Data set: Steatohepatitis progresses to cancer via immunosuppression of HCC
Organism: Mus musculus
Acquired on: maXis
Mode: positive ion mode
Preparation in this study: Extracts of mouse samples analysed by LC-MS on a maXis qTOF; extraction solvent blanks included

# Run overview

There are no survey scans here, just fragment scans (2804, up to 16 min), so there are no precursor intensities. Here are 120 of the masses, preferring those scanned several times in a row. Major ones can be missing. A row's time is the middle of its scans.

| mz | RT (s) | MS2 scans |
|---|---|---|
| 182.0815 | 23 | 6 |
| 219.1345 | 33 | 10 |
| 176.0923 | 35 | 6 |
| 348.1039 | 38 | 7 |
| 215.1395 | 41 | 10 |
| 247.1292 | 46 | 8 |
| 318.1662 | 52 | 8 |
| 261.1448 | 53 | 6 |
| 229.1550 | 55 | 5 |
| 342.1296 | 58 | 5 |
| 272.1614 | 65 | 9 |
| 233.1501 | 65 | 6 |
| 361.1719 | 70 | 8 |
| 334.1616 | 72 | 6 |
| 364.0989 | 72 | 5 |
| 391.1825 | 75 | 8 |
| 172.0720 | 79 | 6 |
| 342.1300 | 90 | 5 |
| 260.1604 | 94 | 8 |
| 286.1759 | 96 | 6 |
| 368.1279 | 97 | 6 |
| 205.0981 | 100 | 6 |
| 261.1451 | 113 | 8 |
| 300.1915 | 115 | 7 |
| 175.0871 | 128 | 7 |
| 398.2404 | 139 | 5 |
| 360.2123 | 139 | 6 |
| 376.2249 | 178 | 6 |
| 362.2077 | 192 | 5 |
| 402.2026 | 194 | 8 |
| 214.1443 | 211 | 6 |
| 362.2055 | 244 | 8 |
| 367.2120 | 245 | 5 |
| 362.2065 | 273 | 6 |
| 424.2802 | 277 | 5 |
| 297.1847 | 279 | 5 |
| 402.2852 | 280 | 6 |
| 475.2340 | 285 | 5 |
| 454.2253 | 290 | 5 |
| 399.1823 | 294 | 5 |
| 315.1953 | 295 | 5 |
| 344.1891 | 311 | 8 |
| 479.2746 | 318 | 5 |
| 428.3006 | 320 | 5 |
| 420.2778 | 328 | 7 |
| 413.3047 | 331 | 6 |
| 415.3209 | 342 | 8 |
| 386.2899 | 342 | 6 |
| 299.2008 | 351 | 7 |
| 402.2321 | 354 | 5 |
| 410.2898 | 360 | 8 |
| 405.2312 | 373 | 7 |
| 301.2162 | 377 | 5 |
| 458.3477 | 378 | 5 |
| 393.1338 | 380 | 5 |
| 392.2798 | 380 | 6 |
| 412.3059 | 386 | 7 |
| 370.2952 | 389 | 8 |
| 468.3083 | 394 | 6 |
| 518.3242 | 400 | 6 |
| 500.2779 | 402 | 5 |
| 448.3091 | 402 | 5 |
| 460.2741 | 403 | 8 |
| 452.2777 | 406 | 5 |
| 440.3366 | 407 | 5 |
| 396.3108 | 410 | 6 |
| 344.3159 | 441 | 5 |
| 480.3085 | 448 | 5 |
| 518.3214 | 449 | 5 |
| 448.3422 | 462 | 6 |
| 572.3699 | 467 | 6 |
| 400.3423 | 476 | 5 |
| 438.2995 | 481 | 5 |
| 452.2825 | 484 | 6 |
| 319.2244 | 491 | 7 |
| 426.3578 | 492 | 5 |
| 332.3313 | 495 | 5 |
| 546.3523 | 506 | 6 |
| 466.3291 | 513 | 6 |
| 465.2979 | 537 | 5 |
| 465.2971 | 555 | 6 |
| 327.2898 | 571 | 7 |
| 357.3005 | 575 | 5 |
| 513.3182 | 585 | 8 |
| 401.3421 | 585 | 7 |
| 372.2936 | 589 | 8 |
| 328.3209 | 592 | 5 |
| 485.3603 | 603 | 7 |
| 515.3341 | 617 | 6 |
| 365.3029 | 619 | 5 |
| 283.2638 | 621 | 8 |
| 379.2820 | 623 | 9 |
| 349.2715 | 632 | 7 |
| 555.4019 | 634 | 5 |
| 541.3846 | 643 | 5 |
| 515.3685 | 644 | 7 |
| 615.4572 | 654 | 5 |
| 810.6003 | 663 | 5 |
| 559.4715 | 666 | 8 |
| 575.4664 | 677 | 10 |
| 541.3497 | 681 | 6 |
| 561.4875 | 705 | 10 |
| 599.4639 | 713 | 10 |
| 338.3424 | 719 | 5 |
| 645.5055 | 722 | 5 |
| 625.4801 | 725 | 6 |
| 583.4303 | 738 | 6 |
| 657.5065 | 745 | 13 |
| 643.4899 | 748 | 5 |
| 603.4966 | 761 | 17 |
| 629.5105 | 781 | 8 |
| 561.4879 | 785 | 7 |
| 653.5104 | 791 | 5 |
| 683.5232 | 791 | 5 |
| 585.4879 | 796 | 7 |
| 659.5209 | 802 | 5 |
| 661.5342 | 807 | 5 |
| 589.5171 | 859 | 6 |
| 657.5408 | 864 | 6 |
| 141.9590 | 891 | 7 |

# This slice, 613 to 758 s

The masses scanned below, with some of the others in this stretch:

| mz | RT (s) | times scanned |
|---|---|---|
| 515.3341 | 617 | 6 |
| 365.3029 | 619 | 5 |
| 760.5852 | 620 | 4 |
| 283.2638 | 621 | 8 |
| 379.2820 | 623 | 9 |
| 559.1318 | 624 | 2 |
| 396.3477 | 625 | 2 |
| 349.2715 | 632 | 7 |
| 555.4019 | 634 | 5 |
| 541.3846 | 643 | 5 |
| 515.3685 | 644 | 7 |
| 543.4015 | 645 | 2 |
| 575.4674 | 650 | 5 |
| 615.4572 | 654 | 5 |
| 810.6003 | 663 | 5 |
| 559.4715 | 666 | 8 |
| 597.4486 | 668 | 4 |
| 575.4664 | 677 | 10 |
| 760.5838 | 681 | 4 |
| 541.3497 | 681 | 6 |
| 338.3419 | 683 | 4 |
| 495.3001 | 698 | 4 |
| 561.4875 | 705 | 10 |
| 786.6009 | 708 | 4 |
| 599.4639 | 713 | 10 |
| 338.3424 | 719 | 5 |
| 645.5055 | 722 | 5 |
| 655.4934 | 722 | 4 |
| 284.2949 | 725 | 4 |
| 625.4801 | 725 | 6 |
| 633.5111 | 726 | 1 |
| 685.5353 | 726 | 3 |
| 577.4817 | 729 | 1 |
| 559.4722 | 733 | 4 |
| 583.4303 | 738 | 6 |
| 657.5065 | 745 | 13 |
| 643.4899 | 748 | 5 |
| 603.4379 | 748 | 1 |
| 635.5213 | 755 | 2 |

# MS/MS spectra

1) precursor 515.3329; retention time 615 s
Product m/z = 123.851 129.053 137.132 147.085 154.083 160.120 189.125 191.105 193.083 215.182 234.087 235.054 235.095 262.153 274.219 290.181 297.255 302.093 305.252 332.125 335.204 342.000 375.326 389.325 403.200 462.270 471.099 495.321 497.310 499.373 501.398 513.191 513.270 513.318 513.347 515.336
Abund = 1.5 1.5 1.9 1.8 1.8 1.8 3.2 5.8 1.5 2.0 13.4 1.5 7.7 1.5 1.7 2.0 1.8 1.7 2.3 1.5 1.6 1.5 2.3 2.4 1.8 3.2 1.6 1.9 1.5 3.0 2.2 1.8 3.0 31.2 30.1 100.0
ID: Tentative composition C29H48NaO6+. This scan alone may not settle the call.

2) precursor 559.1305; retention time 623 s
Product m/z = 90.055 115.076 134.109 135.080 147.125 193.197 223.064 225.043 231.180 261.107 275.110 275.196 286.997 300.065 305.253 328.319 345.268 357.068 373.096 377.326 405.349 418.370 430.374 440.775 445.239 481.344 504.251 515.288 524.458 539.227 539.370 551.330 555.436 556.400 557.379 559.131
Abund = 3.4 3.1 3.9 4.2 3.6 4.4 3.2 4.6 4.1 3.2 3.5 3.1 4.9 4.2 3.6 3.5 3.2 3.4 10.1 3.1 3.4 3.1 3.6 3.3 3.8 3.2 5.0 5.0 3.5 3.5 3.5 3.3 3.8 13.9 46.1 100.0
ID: Fragments with one fitting formula: 115.076 C6H11O2+, 90.055 C3H8NO2+. No confident formula. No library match.

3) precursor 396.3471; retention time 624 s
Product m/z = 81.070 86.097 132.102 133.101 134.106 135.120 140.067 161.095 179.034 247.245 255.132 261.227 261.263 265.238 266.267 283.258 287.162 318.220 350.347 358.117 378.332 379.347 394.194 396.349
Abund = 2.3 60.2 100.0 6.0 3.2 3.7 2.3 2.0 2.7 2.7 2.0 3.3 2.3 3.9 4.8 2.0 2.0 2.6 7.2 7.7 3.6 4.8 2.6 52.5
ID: Tentatively the lipid FA 18:1 amide of leucine (C24H45NO3, [M+H]+). This scan alone may not settle the call. Estimated probability 0.69.
Peaks: 396.349 = precursor; 133.101 = C10H13+; 132.102 = C6H14NO2+; 86.097 = C5H12N+

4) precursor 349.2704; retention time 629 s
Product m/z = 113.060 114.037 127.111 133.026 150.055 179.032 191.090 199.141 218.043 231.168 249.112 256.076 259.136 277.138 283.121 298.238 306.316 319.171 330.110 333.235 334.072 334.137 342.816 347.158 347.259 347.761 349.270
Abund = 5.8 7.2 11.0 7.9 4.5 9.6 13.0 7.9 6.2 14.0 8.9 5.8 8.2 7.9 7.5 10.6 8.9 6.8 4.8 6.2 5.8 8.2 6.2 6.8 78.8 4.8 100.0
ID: Tentative composition C20H38NaO3+. Another ion of the same compound would help confirm this.

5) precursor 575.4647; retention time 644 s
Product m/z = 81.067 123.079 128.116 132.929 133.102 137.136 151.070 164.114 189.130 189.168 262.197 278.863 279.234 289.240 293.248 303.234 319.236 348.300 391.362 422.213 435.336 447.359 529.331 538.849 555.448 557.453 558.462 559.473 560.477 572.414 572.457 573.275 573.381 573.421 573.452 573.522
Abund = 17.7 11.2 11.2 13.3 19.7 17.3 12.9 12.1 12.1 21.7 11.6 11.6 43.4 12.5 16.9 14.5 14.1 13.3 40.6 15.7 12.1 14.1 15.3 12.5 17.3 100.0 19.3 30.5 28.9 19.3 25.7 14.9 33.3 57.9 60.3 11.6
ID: Losses from the precursor: H2O to 557.453. Fragments with one fitting formula: 133.102 C10H13+. No confident formula. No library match.

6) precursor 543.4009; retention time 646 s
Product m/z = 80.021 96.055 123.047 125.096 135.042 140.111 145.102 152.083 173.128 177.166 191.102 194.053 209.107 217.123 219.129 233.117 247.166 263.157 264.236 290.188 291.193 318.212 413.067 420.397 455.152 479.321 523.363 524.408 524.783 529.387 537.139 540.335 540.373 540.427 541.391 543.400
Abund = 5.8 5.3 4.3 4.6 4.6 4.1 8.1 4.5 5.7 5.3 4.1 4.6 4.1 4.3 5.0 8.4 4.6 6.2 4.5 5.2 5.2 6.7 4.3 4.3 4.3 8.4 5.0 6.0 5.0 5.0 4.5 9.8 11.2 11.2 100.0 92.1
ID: Fragments with one fitting formula: 145.102 C11H13+, 96.055 C4H6N3+. No confident formula. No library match.

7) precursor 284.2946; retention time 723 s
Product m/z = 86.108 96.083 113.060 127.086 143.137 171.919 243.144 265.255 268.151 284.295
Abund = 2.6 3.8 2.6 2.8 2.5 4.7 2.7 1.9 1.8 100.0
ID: Tentative composition C18H38NO+.

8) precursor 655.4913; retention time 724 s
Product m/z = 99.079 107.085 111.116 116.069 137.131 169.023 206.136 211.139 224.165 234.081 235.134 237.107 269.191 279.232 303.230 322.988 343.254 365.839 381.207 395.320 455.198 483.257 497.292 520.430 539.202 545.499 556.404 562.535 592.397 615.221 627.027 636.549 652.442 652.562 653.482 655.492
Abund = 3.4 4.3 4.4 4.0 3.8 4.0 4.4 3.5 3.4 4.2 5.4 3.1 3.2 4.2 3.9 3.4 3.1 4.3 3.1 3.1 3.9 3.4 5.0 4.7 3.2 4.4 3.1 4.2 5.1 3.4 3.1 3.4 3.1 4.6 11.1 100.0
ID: Tentative composition C39H68NaO6+. Another ion of the same compound would help confirm this.

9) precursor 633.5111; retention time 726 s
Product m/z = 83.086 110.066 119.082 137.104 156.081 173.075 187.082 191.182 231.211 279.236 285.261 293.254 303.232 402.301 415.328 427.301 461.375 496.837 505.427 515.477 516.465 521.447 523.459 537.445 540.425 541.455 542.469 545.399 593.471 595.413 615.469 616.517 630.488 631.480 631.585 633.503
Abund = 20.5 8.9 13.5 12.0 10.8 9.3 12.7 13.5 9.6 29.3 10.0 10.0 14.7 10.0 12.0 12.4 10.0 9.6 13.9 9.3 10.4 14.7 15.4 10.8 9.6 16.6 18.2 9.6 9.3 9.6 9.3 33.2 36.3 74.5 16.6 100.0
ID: Fragments with one fitting formula: 156.081 C11H10N+, 83.086 C6H11+. No confident formula. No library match.

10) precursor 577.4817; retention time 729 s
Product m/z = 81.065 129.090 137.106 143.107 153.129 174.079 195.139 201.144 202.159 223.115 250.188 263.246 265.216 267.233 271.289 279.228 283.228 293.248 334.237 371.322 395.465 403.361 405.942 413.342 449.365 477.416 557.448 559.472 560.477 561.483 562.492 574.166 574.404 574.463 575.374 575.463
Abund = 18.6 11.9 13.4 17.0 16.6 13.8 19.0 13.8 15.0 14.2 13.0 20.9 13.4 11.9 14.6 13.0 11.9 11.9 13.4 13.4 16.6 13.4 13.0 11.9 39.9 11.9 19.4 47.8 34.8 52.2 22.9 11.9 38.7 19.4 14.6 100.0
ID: Tentative composition C36H65O5+.

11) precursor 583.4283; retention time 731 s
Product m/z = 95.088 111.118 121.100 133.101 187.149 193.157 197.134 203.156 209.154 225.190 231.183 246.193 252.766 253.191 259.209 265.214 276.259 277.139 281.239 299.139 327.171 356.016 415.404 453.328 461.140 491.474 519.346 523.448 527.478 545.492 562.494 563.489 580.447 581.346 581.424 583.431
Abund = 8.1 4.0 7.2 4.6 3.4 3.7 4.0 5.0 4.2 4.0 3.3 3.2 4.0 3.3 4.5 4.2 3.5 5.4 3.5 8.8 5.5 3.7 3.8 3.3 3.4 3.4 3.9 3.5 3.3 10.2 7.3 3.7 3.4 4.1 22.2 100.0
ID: Fragments with one fitting formula: 133.101 C10H13+, 111.118 C8H15+. No confident formula. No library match.

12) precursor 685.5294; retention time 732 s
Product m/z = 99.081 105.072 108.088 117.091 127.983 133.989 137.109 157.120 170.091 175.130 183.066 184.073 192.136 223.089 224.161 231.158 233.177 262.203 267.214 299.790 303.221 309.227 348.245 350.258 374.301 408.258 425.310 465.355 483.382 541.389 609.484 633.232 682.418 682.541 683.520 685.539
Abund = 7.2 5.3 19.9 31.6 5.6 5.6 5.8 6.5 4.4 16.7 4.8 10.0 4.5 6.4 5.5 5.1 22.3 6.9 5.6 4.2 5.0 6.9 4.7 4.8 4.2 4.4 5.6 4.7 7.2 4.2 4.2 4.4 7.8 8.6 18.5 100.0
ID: Fragments with one fitting formula: 117.091 C6H13O2+, 99.081 C6H11O+. No confident formula. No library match.

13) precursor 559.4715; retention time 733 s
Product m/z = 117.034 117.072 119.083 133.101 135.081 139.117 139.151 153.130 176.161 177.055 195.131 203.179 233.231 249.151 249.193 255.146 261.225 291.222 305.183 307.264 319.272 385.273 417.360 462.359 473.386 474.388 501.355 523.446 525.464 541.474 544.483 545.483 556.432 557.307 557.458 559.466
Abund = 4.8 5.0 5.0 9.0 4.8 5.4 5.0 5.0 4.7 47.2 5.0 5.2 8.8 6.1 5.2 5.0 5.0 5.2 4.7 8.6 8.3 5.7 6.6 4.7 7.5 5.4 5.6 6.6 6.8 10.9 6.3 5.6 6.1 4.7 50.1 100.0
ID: Fragments with one fitting formula: 135.081 C9H11O+, 133.101 C10H13+. No confident formula. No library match.

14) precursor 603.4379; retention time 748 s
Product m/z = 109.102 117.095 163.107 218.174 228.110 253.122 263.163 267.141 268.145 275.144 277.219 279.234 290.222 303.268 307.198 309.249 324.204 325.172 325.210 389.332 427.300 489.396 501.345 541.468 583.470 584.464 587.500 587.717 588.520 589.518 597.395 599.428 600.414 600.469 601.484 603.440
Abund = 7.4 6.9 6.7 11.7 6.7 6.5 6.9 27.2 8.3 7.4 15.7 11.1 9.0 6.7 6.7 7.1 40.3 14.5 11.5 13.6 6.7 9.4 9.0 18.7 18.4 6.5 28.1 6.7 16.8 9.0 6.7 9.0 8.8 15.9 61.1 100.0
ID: Fragments with one fitting formula: 109.102 C8H13+. No confident formula. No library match.

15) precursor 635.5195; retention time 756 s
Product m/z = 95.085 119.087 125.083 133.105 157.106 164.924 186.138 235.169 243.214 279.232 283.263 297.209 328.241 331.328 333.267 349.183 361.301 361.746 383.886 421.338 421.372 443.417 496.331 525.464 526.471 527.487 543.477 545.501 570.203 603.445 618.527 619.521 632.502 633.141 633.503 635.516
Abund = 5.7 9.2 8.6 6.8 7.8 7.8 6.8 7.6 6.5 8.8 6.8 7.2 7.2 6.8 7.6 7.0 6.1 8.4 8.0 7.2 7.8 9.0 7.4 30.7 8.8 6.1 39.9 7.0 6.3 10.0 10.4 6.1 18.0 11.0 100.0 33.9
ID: Fragments with one fitting formula: 95.085 C7H11+. No confident formula. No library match.

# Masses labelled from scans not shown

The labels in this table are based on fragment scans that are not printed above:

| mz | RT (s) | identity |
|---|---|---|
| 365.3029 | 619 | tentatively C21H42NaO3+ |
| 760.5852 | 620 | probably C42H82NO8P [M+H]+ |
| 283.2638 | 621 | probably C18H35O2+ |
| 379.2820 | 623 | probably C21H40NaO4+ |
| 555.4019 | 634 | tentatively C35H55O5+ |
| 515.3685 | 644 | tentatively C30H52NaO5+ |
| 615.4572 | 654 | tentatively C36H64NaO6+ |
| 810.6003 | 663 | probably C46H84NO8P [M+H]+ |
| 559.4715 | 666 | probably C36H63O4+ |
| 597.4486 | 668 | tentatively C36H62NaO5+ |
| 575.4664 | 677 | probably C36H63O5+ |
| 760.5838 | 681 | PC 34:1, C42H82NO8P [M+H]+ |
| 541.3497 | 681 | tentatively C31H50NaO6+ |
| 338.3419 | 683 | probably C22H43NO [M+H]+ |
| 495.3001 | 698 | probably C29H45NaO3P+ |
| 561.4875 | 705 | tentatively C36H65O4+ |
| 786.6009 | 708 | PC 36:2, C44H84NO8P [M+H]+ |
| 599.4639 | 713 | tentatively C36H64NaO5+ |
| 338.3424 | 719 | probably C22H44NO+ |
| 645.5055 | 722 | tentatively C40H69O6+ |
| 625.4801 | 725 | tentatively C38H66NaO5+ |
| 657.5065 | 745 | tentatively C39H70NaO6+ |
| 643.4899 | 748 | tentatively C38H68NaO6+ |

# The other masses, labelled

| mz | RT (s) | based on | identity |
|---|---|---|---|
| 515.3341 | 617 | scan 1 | tentatively C29H48NaO6+ |
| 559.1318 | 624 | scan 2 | no label |
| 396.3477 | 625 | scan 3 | tentatively FA 18:1 amide of leucine, C24H45NO3 [M+H]+ |
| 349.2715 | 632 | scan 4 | tentatively C20H38NaO3+ |
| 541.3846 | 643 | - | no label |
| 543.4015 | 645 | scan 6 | no label |
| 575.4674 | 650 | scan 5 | no label |
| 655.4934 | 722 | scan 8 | tentatively C39H68NaO6+ |
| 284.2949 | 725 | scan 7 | tentatively C18H38NO+ |
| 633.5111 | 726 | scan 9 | no label |
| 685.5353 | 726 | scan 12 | no label |
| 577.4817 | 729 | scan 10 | tentatively C36H65O5+ |
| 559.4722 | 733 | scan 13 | no label |
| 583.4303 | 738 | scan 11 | no label |
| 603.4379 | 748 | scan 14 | no label |
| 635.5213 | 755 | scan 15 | no label |